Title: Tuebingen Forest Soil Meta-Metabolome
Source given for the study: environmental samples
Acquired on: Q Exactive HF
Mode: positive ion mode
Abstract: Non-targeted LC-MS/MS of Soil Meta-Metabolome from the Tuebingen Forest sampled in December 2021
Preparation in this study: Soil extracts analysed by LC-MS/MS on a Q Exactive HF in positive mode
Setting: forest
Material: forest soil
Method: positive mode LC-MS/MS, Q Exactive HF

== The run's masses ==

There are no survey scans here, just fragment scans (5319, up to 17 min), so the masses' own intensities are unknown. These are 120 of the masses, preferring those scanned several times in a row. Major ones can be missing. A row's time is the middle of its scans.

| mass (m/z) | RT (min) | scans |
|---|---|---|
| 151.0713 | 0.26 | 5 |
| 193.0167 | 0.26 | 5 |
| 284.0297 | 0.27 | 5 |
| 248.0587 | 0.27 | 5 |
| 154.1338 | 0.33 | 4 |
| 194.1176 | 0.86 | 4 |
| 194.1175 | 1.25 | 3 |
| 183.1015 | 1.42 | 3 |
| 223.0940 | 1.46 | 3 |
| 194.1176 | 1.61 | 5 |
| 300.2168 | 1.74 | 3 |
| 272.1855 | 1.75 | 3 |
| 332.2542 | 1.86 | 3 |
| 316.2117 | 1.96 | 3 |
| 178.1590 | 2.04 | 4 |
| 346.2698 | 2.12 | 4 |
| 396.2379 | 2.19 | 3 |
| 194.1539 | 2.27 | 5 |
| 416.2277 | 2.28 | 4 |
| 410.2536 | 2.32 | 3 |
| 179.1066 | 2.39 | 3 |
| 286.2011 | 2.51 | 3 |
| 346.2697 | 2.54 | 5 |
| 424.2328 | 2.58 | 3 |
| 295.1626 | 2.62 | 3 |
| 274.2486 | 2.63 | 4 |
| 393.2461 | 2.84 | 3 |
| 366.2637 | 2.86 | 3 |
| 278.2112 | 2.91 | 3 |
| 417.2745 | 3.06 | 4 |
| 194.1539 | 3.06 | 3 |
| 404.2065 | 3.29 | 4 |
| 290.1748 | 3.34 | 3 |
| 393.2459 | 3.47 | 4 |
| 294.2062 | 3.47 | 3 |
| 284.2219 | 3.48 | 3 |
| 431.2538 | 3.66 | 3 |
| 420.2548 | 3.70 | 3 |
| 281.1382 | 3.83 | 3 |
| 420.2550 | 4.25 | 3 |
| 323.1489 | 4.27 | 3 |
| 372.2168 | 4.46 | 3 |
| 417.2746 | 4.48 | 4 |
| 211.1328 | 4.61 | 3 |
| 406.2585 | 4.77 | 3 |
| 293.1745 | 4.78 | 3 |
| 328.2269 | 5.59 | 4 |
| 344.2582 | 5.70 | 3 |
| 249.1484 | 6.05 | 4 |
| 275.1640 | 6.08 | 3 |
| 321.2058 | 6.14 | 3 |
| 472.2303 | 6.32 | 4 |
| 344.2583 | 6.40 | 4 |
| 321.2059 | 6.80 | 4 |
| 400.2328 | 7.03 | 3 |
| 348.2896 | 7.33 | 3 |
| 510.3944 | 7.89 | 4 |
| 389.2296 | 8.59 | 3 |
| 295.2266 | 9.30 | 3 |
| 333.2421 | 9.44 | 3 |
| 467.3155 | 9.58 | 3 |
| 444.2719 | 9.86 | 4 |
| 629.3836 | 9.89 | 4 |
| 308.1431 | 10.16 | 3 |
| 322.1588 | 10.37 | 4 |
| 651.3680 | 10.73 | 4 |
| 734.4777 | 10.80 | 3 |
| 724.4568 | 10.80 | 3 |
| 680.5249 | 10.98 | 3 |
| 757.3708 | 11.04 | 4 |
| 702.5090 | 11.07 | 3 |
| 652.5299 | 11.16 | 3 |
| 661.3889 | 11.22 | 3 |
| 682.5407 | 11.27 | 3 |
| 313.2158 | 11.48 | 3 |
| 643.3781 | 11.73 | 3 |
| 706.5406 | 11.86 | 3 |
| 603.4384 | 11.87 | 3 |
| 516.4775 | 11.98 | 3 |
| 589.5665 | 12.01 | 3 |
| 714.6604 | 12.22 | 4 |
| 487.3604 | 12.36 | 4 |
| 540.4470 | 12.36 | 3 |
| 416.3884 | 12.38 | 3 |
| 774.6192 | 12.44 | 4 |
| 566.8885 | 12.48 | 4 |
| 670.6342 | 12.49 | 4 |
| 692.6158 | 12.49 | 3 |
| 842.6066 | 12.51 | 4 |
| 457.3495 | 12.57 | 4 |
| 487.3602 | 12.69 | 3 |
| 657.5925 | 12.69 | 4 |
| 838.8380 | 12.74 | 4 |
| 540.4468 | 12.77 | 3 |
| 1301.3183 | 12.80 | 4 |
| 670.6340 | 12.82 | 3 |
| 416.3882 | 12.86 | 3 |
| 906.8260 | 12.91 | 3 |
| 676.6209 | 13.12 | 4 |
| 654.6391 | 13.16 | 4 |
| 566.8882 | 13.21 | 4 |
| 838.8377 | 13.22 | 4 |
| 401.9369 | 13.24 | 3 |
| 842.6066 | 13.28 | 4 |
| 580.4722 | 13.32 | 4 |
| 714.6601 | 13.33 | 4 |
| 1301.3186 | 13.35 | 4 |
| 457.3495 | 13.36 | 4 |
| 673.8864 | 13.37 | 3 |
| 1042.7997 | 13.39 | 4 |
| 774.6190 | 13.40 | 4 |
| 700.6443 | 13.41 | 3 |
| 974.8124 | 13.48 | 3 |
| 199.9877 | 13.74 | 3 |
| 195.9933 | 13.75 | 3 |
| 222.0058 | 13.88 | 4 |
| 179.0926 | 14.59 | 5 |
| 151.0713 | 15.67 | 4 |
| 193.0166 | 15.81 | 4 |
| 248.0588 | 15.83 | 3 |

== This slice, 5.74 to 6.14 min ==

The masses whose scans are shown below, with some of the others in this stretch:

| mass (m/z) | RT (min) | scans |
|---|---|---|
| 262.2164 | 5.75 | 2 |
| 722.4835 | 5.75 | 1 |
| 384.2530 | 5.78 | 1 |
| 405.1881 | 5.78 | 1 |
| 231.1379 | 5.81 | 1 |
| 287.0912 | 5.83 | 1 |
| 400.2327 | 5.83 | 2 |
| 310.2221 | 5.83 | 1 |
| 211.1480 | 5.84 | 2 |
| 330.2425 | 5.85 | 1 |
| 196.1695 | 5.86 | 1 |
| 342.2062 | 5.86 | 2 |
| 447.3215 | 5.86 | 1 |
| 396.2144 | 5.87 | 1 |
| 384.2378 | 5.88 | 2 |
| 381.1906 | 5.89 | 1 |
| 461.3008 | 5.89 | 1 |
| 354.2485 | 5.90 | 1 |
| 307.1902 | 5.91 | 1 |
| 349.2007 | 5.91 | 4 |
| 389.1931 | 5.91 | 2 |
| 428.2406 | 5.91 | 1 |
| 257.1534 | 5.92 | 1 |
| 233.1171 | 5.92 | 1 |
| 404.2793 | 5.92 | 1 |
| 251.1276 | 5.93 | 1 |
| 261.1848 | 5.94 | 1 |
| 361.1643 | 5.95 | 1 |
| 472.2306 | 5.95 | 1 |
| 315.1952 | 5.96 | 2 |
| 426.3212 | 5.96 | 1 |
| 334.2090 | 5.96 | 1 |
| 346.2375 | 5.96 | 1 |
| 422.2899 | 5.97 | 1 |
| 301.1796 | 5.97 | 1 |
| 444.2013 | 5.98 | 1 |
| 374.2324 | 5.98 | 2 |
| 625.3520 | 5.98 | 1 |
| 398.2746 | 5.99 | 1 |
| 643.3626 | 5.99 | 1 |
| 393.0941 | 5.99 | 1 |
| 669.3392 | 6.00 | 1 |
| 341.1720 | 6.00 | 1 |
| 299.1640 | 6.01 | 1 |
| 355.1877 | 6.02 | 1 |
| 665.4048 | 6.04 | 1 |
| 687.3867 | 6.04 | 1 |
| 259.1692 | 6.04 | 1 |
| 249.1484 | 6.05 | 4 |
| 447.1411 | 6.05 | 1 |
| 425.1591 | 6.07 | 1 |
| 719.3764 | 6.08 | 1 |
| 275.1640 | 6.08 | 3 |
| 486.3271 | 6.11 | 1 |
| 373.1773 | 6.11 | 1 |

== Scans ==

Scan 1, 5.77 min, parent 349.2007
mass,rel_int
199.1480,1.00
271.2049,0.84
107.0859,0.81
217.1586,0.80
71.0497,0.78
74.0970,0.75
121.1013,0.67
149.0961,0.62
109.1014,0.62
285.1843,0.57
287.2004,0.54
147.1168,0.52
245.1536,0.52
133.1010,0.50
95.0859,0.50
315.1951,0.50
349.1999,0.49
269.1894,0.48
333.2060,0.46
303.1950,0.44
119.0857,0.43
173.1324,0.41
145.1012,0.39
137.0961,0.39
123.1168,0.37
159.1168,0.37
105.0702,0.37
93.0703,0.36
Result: Ion formula C20H29O5+; adduct and structure open.
Peaks:
- m/z 71.0497 C4H7O+
- m/z 93.0703 C7H9+
- m/z 95.0859 C7H11+
- m/z 105.0702 C8H9+
- m/z 107.0859 C8H11+
- m/z 109.1014 C8H13+
- m/z 119.0857 C9H11+
- m/z 137.0961 C9H13O+
- m/z 199.1480 C15H19+
- m/z 217.1586 C15H21O+
- m/z 245.1536 C16H21O2+
- m/z 287.2004 C19H27O2+ (loss of CH2O3)
- m/z 303.1950 C19H27O3+ (loss of CH2O2)
- m/z 349.1999 precursor

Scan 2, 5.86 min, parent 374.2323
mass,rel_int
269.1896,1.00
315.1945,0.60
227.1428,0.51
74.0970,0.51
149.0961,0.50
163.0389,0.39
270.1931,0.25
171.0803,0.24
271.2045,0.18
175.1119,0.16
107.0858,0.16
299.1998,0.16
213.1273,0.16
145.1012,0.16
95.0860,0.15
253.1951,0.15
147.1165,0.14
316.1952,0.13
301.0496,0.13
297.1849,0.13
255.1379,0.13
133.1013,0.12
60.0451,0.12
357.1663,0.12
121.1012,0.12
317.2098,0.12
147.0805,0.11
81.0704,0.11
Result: Ion formula C22H32NO4+; adduct and structure open.
Peaks:
- m/z 81.0704 C6H9+
- m/z 95.0860 C7H11+
- m/z 107.0858 C8H11+
- m/z 147.0805 C10H11O+
- m/z 163.0389 C9H7O3+
- m/z 171.0803 C12H11O+
- m/z 175.1119 C12H15O+
- m/z 213.1273 C15H17O+
- m/z 227.1428 C16H19O+
- m/z 253.1951 C19H25+
- m/z 255.1379 C17H19O2+
- m/z 269.1896 C19H25O+
- m/z 297.1849 C20H25O2+ (loss of C2H7NO2)

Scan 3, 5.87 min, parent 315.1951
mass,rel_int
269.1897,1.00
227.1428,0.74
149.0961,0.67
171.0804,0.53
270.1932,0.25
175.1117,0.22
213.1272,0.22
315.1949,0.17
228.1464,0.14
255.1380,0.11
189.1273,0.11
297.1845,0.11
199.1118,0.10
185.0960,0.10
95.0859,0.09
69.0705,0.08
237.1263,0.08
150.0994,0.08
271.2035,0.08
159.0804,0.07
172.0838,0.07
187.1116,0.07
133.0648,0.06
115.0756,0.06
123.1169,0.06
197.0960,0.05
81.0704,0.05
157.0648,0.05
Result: Ion formula C20H27O3+; adduct and structure open.
Peaks:
- m/z 69.0705 C5H9+
- m/z 81.0704 C6H9+
- m/z 95.0859 C7H11+
- m/z 115.0756 C6H11O2+
- m/z 133.0648 C9H9O+
- m/z 157.0648 C11H9O+
- m/z 159.0804 C11H11O+
- m/z 171.0804 C12H11O+
- m/z 175.1117 C12H15O+
- m/z 185.0960 C13H13O+
- m/z 187.1116 C13H15O+
- m/z 189.1273 C13H17O+
- m/z 197.0960 C14H13O+
- m/z 199.1118 C14H15O+
- m/z 213.1272 C15H17O+
- m/z 227.1428 C16H19O+ (loss of C4H8O2)
- m/z 255.1380 C17H19O2+ (loss of C3H8O)
- m/z 269.1897 C19H25O+ (loss of CH2O2)
- m/z 297.1845 C20H25O2+ (loss of H2O)
- m/z 315.1949 precursor

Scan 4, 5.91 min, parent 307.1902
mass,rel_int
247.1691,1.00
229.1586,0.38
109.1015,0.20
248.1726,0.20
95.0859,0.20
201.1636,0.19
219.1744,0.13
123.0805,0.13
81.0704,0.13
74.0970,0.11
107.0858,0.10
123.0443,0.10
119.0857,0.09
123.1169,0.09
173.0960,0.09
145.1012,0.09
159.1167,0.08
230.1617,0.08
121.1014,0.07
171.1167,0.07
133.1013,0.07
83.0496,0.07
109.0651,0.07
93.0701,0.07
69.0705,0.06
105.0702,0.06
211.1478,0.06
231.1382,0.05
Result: C18H27O4+; most likely C18H26O4 as [M+H]+. No structure assigned.
Peaks:
- m/z 69.0705 C5H9+
- m/z 81.0704 C6H9+
- m/z 83.0496 C5H7O+
- m/z 93.0701 C7H9+
- m/z 95.0859 C7H11+
- m/z 105.0702 C8H9+
- m/z 107.0858 C8H11+
- m/z 109.0651 C7H9O+
- m/z 109.1015 C8H13+
- m/z 119.0857 C9H11+
- m/z 123.0443 C7H7O2+
- m/z 123.0805 C8H11O+
- m/z 171.1167 C13H15+
- m/z 173.0960 C12H13O+
- m/z 201.1636 C15H21+
- m/z 211.1478 C16H19+
- m/z 219.1744 C15H23O+ (loss of C3H4O3)
- m/z 229.1586 C16H21O+ (loss of C2H6O3)
- m/z 231.1382 C15H19O2+ (loss of C3H8O2)
- m/z 247.1691 C16H23O2+ (loss of C2H4O2)
Chance of each structure for C18H26O4 [M+H]+:
- CC(=O)OC1C(=O)C2(C)C(C)=CCCC2C(C)(CC=O)C1C, p=0.14
- CC(=O)OC1CC2(C)OC3C=C(C)CCC3(C)C1(C)C21CO1, p=0.04
- CC(=O)OC1CCC2(C)C3(C)CCC(C)=CC3OC1C21CO1, p=0.04
- CC(=O)OCC1=CCC(C)(C)C(=O)C(C)CC(C)=CC(=O)C1, p=0.03
- CC(=O)OC1CCC2(C)C3=CC(=O)OC3(C)CCC2C1(C)C, p=0.03
- other, p=0.72

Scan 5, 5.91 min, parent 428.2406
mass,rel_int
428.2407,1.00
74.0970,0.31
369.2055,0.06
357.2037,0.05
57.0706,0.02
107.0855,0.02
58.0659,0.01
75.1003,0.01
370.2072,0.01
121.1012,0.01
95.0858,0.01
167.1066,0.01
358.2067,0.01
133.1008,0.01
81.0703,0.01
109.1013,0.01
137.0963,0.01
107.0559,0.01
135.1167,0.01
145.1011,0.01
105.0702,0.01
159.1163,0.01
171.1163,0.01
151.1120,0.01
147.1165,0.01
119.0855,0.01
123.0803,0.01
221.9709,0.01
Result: Ion formula C23H35NNaO5+; adduct and structure open. Another ion of the same compound would help confirm this.
Peaks:
- m/z 57.0706 C4H9+
- m/z 58.0659 C3H8N+
- m/z 74.0970 C4H12N+
- m/z 95.0858 C7H11+
- m/z 107.0855 C8H11+
- m/z 167.1066 C10H15O2+
- m/z 357.2037 C20H30NaO4+ (loss of C3H5NO)
- m/z 369.2055 C23H29O4+
- m/z 428.2407 precursor

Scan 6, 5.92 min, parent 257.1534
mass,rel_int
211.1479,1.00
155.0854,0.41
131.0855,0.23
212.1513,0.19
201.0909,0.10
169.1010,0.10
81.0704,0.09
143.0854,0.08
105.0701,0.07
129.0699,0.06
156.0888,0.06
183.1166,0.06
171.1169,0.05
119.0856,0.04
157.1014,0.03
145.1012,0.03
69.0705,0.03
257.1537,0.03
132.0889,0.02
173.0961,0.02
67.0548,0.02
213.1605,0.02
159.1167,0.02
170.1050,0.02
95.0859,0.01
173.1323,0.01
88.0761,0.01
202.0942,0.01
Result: Ion formula C17H21O2+; adduct and structure open.
Peaks:
- m/z 81.0704 C6H9+
- m/z 105.0701 C8H9+
- m/z 129.0699 C10H9+
- m/z 143.0854 C11H11+
- m/z 155.0854 C12H11+
- m/z 169.1010 C13H13+ (loss of C4H8O2)
- m/z 171.1169 C13H15+ (loss of C4H6O2)
- m/z 183.1166 C14H15+ (loss of C3H6O2)
- m/z 201.0909 C13H13O2+ (loss of C4H8)
- m/z 211.1479 C16H19+ (loss of CH2O2)
- m/z 257.1537 precursor

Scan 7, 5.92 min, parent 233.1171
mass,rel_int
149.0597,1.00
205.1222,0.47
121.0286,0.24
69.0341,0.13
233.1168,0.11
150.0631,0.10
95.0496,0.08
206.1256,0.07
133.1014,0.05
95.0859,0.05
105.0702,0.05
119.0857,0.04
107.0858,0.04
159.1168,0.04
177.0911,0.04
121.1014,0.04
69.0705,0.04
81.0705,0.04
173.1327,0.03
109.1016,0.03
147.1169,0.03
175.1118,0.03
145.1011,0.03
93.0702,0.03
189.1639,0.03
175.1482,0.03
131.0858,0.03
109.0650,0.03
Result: [M+H-H2O]+ of C14H18O4; a weak lead is 5-(4-ethoxyphenyl)-3-methyl-5-oxopentanoic acid, CCOc1ccc(C(=O)CC(C)CC(=O)O)cc1 or something close to it.
Peaks:
- m/z 69.0341 C4H5O+
- m/z 95.0496 C6H7O+
- m/z 95.0859 C7H11+
- m/z 105.0702 C8H9+
- m/z 107.0858 C8H11+
- m/z 119.0857 C9H11+
- m/z 121.0286 C7H5O2+
- m/z 149.0597 C9H9O2+ (loss of C5H8O)
- m/z 205.1222 C13H17O2+ (loss of CO)
- m/z 233.1168 precursor
Chance of each structure for C14H18O4 [M+H-H2O]+:
- 5-(4-ethoxyphenyl)-3-methyl-5-oxopentanoic acid, CCOc1ccc(C(=O)CC(C)CC(=O)O)cc1, p=0.27
- other, p=0.73

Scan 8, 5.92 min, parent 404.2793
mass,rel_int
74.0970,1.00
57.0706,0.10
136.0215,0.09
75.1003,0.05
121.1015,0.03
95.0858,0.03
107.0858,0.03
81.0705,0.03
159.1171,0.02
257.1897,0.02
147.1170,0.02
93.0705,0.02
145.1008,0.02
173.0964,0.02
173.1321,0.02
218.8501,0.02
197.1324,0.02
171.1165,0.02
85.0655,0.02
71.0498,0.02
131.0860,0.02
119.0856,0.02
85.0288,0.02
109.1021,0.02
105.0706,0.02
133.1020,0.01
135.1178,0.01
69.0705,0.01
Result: Ion formula C24H38NO4+; adduct and structure open.
Peaks:
- m/z 57.0706 C4H9+
- m/z 74.0970 C4H12N+

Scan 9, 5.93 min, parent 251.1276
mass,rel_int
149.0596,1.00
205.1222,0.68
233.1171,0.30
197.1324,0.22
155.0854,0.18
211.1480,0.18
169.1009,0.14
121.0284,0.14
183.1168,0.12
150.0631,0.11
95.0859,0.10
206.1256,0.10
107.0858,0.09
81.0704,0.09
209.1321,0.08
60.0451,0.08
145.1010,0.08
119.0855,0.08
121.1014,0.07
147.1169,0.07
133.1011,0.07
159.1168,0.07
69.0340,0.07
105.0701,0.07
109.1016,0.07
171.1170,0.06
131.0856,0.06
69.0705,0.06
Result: Appears at about the same time as scan 7, and the two masses fit one molecule, C14H18O4, as [M+H-H2O]+ there and [M+H]+ here. So this ion is probably C14H19O4+.
Peaks:
- m/z 69.0340 C4H5O+
- m/z 69.0705 C5H9+
- m/z 81.0704 C6H9+
- m/z 95.0859 C7H11+
- m/z 105.0701 C8H9+
- m/z 107.0858 C8H11+
- m/z 109.1016 C8H13+
- m/z 119.0855 C9H11+
- m/z 121.0284 C7H5O2+
- m/z 149.0596 C9H9O2+
- m/z 155.0854 C12H11+
- m/z 169.1009 C13H13+
- m/z 171.1170 C13H15+ (loss of CH4O4)
- m/z 205.1222 C13H17O2+ (loss of CH2O2)
- m/z 233.1171 C14H17O3+ (loss of H2O)
Chance of each structure for C14H18O4 [M+H]+:
- 5-(4-ethoxyphenyl)-3-methyl-5-oxopentanoic acid, CCOc1ccc(C(=O)CC(C)CC(=O)O)cc1, p=0.31
- 4-(4-ethoxyphenyl)-2,2-dimethyl-4-oxobutanoic acid, CCOc1ccc(C(=O)CC(C)(C)C(=O)O)cc1, p=0.04
- other, p=0.65

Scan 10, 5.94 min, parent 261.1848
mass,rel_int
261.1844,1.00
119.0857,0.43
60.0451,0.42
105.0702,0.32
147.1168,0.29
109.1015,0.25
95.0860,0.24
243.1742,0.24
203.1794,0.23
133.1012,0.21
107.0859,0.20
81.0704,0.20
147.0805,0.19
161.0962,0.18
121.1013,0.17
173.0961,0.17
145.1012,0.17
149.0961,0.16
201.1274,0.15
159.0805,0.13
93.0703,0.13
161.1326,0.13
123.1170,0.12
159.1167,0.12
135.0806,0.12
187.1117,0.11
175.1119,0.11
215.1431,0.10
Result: Ion formula C17H25O2+; adduct and structure open.
Peaks:
- m/z 81.0704 C6H9+
- m/z 93.0703 C7H9+
- m/z 95.0860 C7H11+
- m/z 105.0702 C8H9+
- m/z 107.0859 C8H11+
- m/z 109.1015 C8H13+
- m/z 119.0857 C9H11+
- m/z 135.0806 C9H11O+
- m/z 147.0805 C10H11O+
- m/z 159.0805 C11H11O+
- m/z 161.0962 C11H13O+
- m/z 161.1326 C12H17+
- m/z 173.0961 C12H13O+ (loss of C5H12O)
- m/z 175.1119 C12H15O+ (loss of C5H10O)
- m/z 187.1117 C13H15O+ (loss of C4H10O)
- m/z 201.1274 C14H17O+ (loss of C3H8O)
- m/z 203.1794 C15H23+ (loss of C2H2O2)
- m/z 215.1431 C15H19O+ (loss of C2H6O)
- m/z 243.1742 C17H23O+ (loss of H2O)
- m/z 261.1844 precursor

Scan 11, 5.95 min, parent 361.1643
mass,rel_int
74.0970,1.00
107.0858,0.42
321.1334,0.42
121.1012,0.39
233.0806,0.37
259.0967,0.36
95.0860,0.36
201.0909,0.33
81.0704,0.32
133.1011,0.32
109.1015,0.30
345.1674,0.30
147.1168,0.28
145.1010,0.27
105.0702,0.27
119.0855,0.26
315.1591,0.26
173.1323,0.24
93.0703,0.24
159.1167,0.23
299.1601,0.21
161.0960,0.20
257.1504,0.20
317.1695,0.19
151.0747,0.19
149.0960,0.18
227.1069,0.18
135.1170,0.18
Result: Precursor loses CH2O2 to 315.1591. Fragments with one fitting formula: 161.0960 C11H13O+, 119.0855 C9H11+, 109.1015 C8H13+, 107.0858 C8H11+, 105.0702 C8H9+, 95.0860 C7H11+, 93.0703 C7H9+, 81.0704 C6H9+, 74.0970 C4H12N+. No confident formula. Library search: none.

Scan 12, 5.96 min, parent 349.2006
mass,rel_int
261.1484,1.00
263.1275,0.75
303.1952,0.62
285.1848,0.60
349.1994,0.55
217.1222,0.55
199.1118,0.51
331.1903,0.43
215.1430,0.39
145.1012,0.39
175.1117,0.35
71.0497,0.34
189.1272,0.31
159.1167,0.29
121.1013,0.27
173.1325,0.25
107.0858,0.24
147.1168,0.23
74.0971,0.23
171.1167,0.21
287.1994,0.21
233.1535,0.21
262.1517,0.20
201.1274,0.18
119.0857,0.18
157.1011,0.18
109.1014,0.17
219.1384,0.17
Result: C20H29O5+; most likely C20H28O5 as [M+H]+. No structure assigned.
Peaks:
- m/z 71.0497 C4H7O+
- m/z 107.0858 C8H11+
- m/z 109.1014 C8H13+
- m/z 119.0857 C9H11+
- m/z 157.1011 C12H13+
- m/z 171.1167 C13H15+
- m/z 175.1117 C12H15O+
- m/z 189.1272 C13H17O+
- m/z 199.1118 C14H15O+
- m/z 201.1274 C14H17O+
- m/z 215.1430 C15H19O+
- m/z 217.1222 C14H17O2+
- m/z 219.1384 C14H19O2+
- m/z 233.1535 C15H21O2+
- m/z 261.1484 C16H21O3+ (loss of C4H8O2)
- m/z 263.1275 C15H19O4+ (loss of C5H10O)
- m/z 285.1848 C19H25O2+ (loss of CH2O2 + H2O)
- m/z 303.1952 C19H27O3+ (loss of CH2O2)
- m/z 331.1903 C20H27O4+ (loss of H2O)
- m/z 349.1994 precursor

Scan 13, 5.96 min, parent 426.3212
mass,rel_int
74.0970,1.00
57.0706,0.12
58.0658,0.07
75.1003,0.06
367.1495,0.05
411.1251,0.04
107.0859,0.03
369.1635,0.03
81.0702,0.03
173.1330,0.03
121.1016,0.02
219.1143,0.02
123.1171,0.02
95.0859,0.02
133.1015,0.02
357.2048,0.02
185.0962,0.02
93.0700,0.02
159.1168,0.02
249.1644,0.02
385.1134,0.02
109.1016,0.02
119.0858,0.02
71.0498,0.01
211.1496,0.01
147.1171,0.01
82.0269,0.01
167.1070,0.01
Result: Ion formula C24H44NO5+; adduct and structure open.
Peaks:
- m/z 57.0706 C4H9+

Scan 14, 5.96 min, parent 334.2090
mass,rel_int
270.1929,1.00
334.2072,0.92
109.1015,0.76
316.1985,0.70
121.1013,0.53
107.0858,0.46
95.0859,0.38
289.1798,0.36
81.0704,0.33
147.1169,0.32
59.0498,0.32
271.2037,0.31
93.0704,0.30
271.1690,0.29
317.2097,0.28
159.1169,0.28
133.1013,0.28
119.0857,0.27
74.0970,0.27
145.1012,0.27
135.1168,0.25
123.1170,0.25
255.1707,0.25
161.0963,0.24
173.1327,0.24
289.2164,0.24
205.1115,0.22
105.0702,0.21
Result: C20H29O4+; most likely C20H28O4 as [M+H]+. No structure assigned. What was isolated is the M+1 isotope of that ion.

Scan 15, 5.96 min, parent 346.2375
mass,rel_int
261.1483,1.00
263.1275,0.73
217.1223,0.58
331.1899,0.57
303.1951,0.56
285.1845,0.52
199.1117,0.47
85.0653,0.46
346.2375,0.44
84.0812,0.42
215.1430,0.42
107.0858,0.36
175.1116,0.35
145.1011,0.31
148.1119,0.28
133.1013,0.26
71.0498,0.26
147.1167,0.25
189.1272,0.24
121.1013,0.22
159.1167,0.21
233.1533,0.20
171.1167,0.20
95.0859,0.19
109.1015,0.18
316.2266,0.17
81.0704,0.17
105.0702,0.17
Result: Ion formula C21H32NO3+; adduct and structure open. A better scan would help confirm this.
Peaks:
- m/z 71.0498 C4H7O+
- m/z 81.0704 C6H9+
- m/z 84.0812 C5H10N+
- m/z 85.0653 C5H9O+
- m/z 95.0859 C7H11+
- m/z 105.0702 C8H9+
- m/z 107.0858 C8H11+
- m/z 109.1015 C8H13+
- m/z 148.1119 C10H14N+
- m/z 171.1167 C13H15+
- m/z 175.1116 C12H15O+
- m/z 189.1272 C13H17O+
- m/z 199.1117 C14H15O+
- m/z 215.1430 C15H19O+
- m/z 217.1223 C14H17O2+
- m/z 233.1533 C15H21O2+
- m/z 261.1483 C16H21O3+ (loss of C5H11N)
- m/z 285.1845 C19H25O2+ (loss of C2H7NO)
- m/z 303.1951 C19H27O3+ (loss of C2H5N)
- m/z 346.2375 precursor

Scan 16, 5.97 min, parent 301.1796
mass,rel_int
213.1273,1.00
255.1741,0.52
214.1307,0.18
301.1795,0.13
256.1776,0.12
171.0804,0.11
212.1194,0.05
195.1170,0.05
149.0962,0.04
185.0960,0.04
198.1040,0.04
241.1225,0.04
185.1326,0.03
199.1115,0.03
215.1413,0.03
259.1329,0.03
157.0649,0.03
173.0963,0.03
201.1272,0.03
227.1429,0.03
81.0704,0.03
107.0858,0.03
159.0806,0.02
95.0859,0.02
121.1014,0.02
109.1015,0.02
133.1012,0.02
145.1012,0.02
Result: Ion formula C19H25O3+; adduct and structure open.
Peaks:
- m/z 171.0804 C12H11O+
- m/z 185.0960 C13H13O+
- m/z 195.1170 C15H15+
- m/z 213.1273 C15H17O+ (loss of C4H8O2)
- m/z 255.1741 C18H23O+ (loss of CH2O2)
- m/z 301.1795 precursor

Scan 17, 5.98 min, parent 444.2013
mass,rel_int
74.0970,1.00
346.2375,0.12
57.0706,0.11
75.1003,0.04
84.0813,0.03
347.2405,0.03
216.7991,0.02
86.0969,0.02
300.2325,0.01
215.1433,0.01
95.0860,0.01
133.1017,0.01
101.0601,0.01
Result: Tentative composition C24H30NO7+.
Peaks:
- m/z 57.0706 C4H9+
- m/z 74.0970 C4H12N+

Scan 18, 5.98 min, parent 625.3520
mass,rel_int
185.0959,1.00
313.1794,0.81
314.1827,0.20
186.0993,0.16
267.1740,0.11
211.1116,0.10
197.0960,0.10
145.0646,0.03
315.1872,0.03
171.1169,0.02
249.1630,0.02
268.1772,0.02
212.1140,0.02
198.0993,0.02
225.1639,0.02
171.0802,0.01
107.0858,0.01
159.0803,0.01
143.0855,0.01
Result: Ion formula C40H49O6+; adduct and structure open.
Peaks:
- m/z 185.0959 C13H13O+
- m/z 197.0960 C14H13O+
- m/z 211.1116 C15H15O+
- m/z 267.1740 C19H23O+
- m/z 313.1794 C20H25O3+

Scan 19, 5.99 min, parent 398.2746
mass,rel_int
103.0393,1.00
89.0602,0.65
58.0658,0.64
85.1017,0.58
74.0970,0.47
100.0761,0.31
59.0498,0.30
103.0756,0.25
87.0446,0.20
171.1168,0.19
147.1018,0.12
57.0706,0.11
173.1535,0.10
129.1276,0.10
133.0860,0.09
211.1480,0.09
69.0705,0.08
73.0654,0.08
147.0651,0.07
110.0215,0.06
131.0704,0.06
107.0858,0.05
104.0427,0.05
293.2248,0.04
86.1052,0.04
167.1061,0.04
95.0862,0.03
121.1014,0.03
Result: Ion formula C18H40NO8+; adduct and structure open.
Peaks:
- m/z 57.0706 C4H9+
- m/z 59.0498 C3H7O+
- m/z 69.0705 C5H9+
- m/z 73.0654 C4H9O+
- m/z 85.1017 C6H13+
- m/z 87.0446 C4H7O2+
- m/z 89.0602 C4H9O2+
- m/z 103.0393 C4H7O3+
- m/z 103.0756 C5H11O2+
- m/z 107.0858 C8H11+
- m/z 129.1276 C8H17O+
- m/z 131.0704 C6H11O3+
- m/z 147.0651 C6H11O4+
- m/z 147.1018 C7H15O3+
- m/z 171.1168 C13H15+
- m/z 173.1535 C10H21O2+
- m/z 211.1480 C16H19+

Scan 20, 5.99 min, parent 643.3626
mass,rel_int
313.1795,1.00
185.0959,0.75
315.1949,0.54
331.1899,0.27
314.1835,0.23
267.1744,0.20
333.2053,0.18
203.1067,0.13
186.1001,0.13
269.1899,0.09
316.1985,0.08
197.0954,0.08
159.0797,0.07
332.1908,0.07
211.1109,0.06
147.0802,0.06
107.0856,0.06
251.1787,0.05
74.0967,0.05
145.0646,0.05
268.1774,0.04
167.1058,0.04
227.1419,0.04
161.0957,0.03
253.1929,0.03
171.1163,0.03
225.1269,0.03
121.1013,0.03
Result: Tentative composition C40H51O7+. Another ion of the same compound would help confirm this.
Peaks:
- m/z 107.0856 C8H11+
- m/z 145.0646 C10H9O+
- m/z 147.0802 C10H11O+
- m/z 159.0797 C11H11O+
- m/z 185.0959 C13H13O+
- m/z 203.1067 C13H15O2+
- m/z 267.1744 C19H23O+
- m/z 269.1899 C19H25O+
- m/z 313.1795 C20H25O3+
- m/z 331.1899 C20H27O4+

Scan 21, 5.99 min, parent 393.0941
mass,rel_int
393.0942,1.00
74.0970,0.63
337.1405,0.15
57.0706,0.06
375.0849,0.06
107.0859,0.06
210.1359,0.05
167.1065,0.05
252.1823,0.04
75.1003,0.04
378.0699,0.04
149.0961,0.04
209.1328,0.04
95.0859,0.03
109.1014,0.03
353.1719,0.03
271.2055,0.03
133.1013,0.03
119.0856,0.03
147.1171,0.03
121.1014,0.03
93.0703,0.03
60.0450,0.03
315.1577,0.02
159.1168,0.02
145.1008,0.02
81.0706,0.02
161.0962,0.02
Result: Ion formula C20H18NaO7+; adduct and structure open. Another ion of the same compound would help confirm this.

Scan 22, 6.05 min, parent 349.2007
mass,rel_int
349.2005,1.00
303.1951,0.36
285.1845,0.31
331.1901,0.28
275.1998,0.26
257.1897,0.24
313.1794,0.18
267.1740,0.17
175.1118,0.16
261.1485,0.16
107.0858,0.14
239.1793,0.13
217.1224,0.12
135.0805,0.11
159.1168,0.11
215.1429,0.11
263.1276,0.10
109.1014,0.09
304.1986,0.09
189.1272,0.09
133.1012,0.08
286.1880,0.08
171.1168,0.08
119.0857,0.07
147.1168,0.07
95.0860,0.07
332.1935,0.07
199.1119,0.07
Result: Ion formula C20H29O5+; adduct and structure open.
Peaks:
- m/z 95.0860 C7H11+
- m/z 107.0858 C8H11+
- m/z 109.1014 C8H13+
- m/z 119.0857 C9H11+
- m/z 135.0805 C9H11O+
- m/z 171.1168 C13H15+
- m/z 175.1118 C12H15O+
- m/z 189.1272 C13H17O+
- m/z 199.1119 C14H15O+
- m/z 215.1429 C15H19O+
- m/z 217.1224 C14H17O2+
- m/z 239.1793 C18H23+
- m/z 257.1897 C18H25O+ (loss of C2H4O4)
- m/z 261.1485 C16H21O3+ (loss of C4H8O2)
- m/z 263.1276 C15H19O4+ (loss of C5H10O)
- m/z 267.1740 C19H23O+
- m/z 285.1845 C19H25O2+ (loss of CH2O2 + H2O)
- m/z 303.1951 C19H27O3+ (loss of CH2O2)
- m/z 313.1794 C20H25O3+ (loss of 2 H2O)
- m/z 331.1901 C20H27O4+ (loss of H2O)
- m/z 349.2005 precursor

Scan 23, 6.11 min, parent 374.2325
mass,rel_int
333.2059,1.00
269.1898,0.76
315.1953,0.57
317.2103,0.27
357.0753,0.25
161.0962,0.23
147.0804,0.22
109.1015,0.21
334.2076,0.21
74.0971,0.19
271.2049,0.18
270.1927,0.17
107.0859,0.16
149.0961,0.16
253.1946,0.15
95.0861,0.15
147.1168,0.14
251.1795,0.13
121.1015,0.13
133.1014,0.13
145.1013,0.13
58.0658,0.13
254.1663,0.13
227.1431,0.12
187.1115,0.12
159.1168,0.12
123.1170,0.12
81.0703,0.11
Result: Ion formula C22H32NO4+; adduct and structure open.
Peaks:
- m/z 58.0658 C3H8N+
- m/z 74.0971 C4H12N+
- m/z 81.0703 C6H9+
- m/z 95.0861 C7H11+
- m/z 107.0859 C8H11+
- m/z 109.1015 C8H13+
- m/z 147.0804 C10H11O+
- m/z 161.0962 C11H13O+
- m/z 187.1115 C13H15O+
- m/z 227.1431 C16H19O+
- m/z 251.1795 C19H23+
- m/z 253.1946 C19H25+
- m/z 254.1663 C18H22O+•
- m/z 269.1898 C19H25O+
- m/z 315.1953 C20H27O3+ (loss of C2H5NO)
- m/z 333.2059 C20H29O4+ (loss of C2H3N)

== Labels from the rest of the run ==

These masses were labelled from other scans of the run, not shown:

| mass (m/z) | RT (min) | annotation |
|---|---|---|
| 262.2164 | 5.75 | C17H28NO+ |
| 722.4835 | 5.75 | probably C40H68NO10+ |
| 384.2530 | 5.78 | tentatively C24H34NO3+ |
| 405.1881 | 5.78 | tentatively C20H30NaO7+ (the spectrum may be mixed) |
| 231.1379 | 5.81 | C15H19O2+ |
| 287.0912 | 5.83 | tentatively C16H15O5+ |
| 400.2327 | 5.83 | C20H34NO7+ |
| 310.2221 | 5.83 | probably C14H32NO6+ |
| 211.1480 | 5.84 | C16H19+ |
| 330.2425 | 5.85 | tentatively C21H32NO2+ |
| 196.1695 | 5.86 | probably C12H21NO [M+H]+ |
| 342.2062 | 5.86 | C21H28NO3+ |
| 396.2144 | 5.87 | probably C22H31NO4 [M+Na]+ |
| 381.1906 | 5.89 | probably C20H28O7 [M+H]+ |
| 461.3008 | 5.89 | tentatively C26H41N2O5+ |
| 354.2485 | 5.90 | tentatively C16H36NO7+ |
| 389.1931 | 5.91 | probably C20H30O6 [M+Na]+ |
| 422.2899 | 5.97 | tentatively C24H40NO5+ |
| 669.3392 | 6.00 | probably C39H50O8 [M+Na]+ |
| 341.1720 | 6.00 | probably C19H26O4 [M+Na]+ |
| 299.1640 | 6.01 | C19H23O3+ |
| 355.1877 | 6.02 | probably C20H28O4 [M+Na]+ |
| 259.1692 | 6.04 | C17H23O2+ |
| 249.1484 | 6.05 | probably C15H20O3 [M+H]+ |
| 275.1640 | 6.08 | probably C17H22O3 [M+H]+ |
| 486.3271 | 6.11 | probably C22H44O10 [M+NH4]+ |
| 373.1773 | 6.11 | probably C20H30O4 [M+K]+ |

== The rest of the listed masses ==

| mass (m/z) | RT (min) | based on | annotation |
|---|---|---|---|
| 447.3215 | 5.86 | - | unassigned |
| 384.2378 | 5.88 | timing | probably [M+NH4]+ of the molecule that gives 389.1931 (C20H30O6) |
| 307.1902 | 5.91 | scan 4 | probably C18H26O4 [M+H]+ |
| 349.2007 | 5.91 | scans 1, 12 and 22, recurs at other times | probably C20H28O5 [M+H]+ (perhaps background, or a peak's tail) |
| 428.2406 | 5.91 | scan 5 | probably C23H35NNaO5+ |
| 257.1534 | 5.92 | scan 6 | C17H21O2+ |
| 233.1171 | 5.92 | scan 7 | tentatively 5-(4-ethoxyphenyl)-3-methyl-5-oxopentanoic acid or an isomer, C14H18O4 [M+H-H2O]+ |
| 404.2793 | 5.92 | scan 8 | C24H38NO4+ |
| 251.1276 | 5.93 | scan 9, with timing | probably [M+H]+ of the molecule that gives 233.1171 (C14H18O4) |
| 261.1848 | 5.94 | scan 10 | C17H25O2+ |
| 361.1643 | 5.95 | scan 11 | unassigned |
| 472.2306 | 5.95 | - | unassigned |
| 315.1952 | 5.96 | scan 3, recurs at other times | C20H27O3+ (perhaps background, or a peak's tail) |
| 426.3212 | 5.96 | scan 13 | C24H44NO5+ |
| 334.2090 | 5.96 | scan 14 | perhaps an isotope peak of C20H29O4+ |
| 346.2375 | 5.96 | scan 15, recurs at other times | probably C21H32NO3+ (perhaps background, or a peak's tail) |
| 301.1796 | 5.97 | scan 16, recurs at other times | C19H25O3+ (perhaps background, or a peak's tail) |
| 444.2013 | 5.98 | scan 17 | tentatively C24H30NO7+ |
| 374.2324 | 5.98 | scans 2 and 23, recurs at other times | C22H32NO4+ (perhaps background, or a peak's tail) |
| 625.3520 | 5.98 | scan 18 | C40H49O6+ |
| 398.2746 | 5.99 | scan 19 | C18H40NO8+ |
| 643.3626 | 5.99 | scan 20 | tentatively C40H51O7+ |
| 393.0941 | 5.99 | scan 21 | probably C20H18NaO7+ |
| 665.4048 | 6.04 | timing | probably [2M+H]+ of the molecule that gives 355.1877 (C20H28O4) |
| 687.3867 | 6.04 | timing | probably [2M+Na]+ of the molecule that gives 355.1877 (C20H28O4) |
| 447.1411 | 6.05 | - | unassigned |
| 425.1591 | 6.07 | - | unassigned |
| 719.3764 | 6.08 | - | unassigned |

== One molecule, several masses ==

- At 5.91 min, 2 masses probably come from one molecule, C20H30O6: 389.1931 [M+Na]+ and 384.2378 [M+NH4]+.
- At 5.92 min, 2 masses probably come from one molecule, tentatively 5-(4-ethoxyphenyl)-3-methyl-5-oxopentanoic acid or an isomer (C14H18O4): 233.1171 [M+H-H2O]+ and 251.1276 [M+H]+.
- At 6.02 min, 3 masses probably come from one molecule, C20H28O4: 355.1877 [M+Na]+, 665.4048 [2M+H]+ and 687.3867 [2M+Na]+.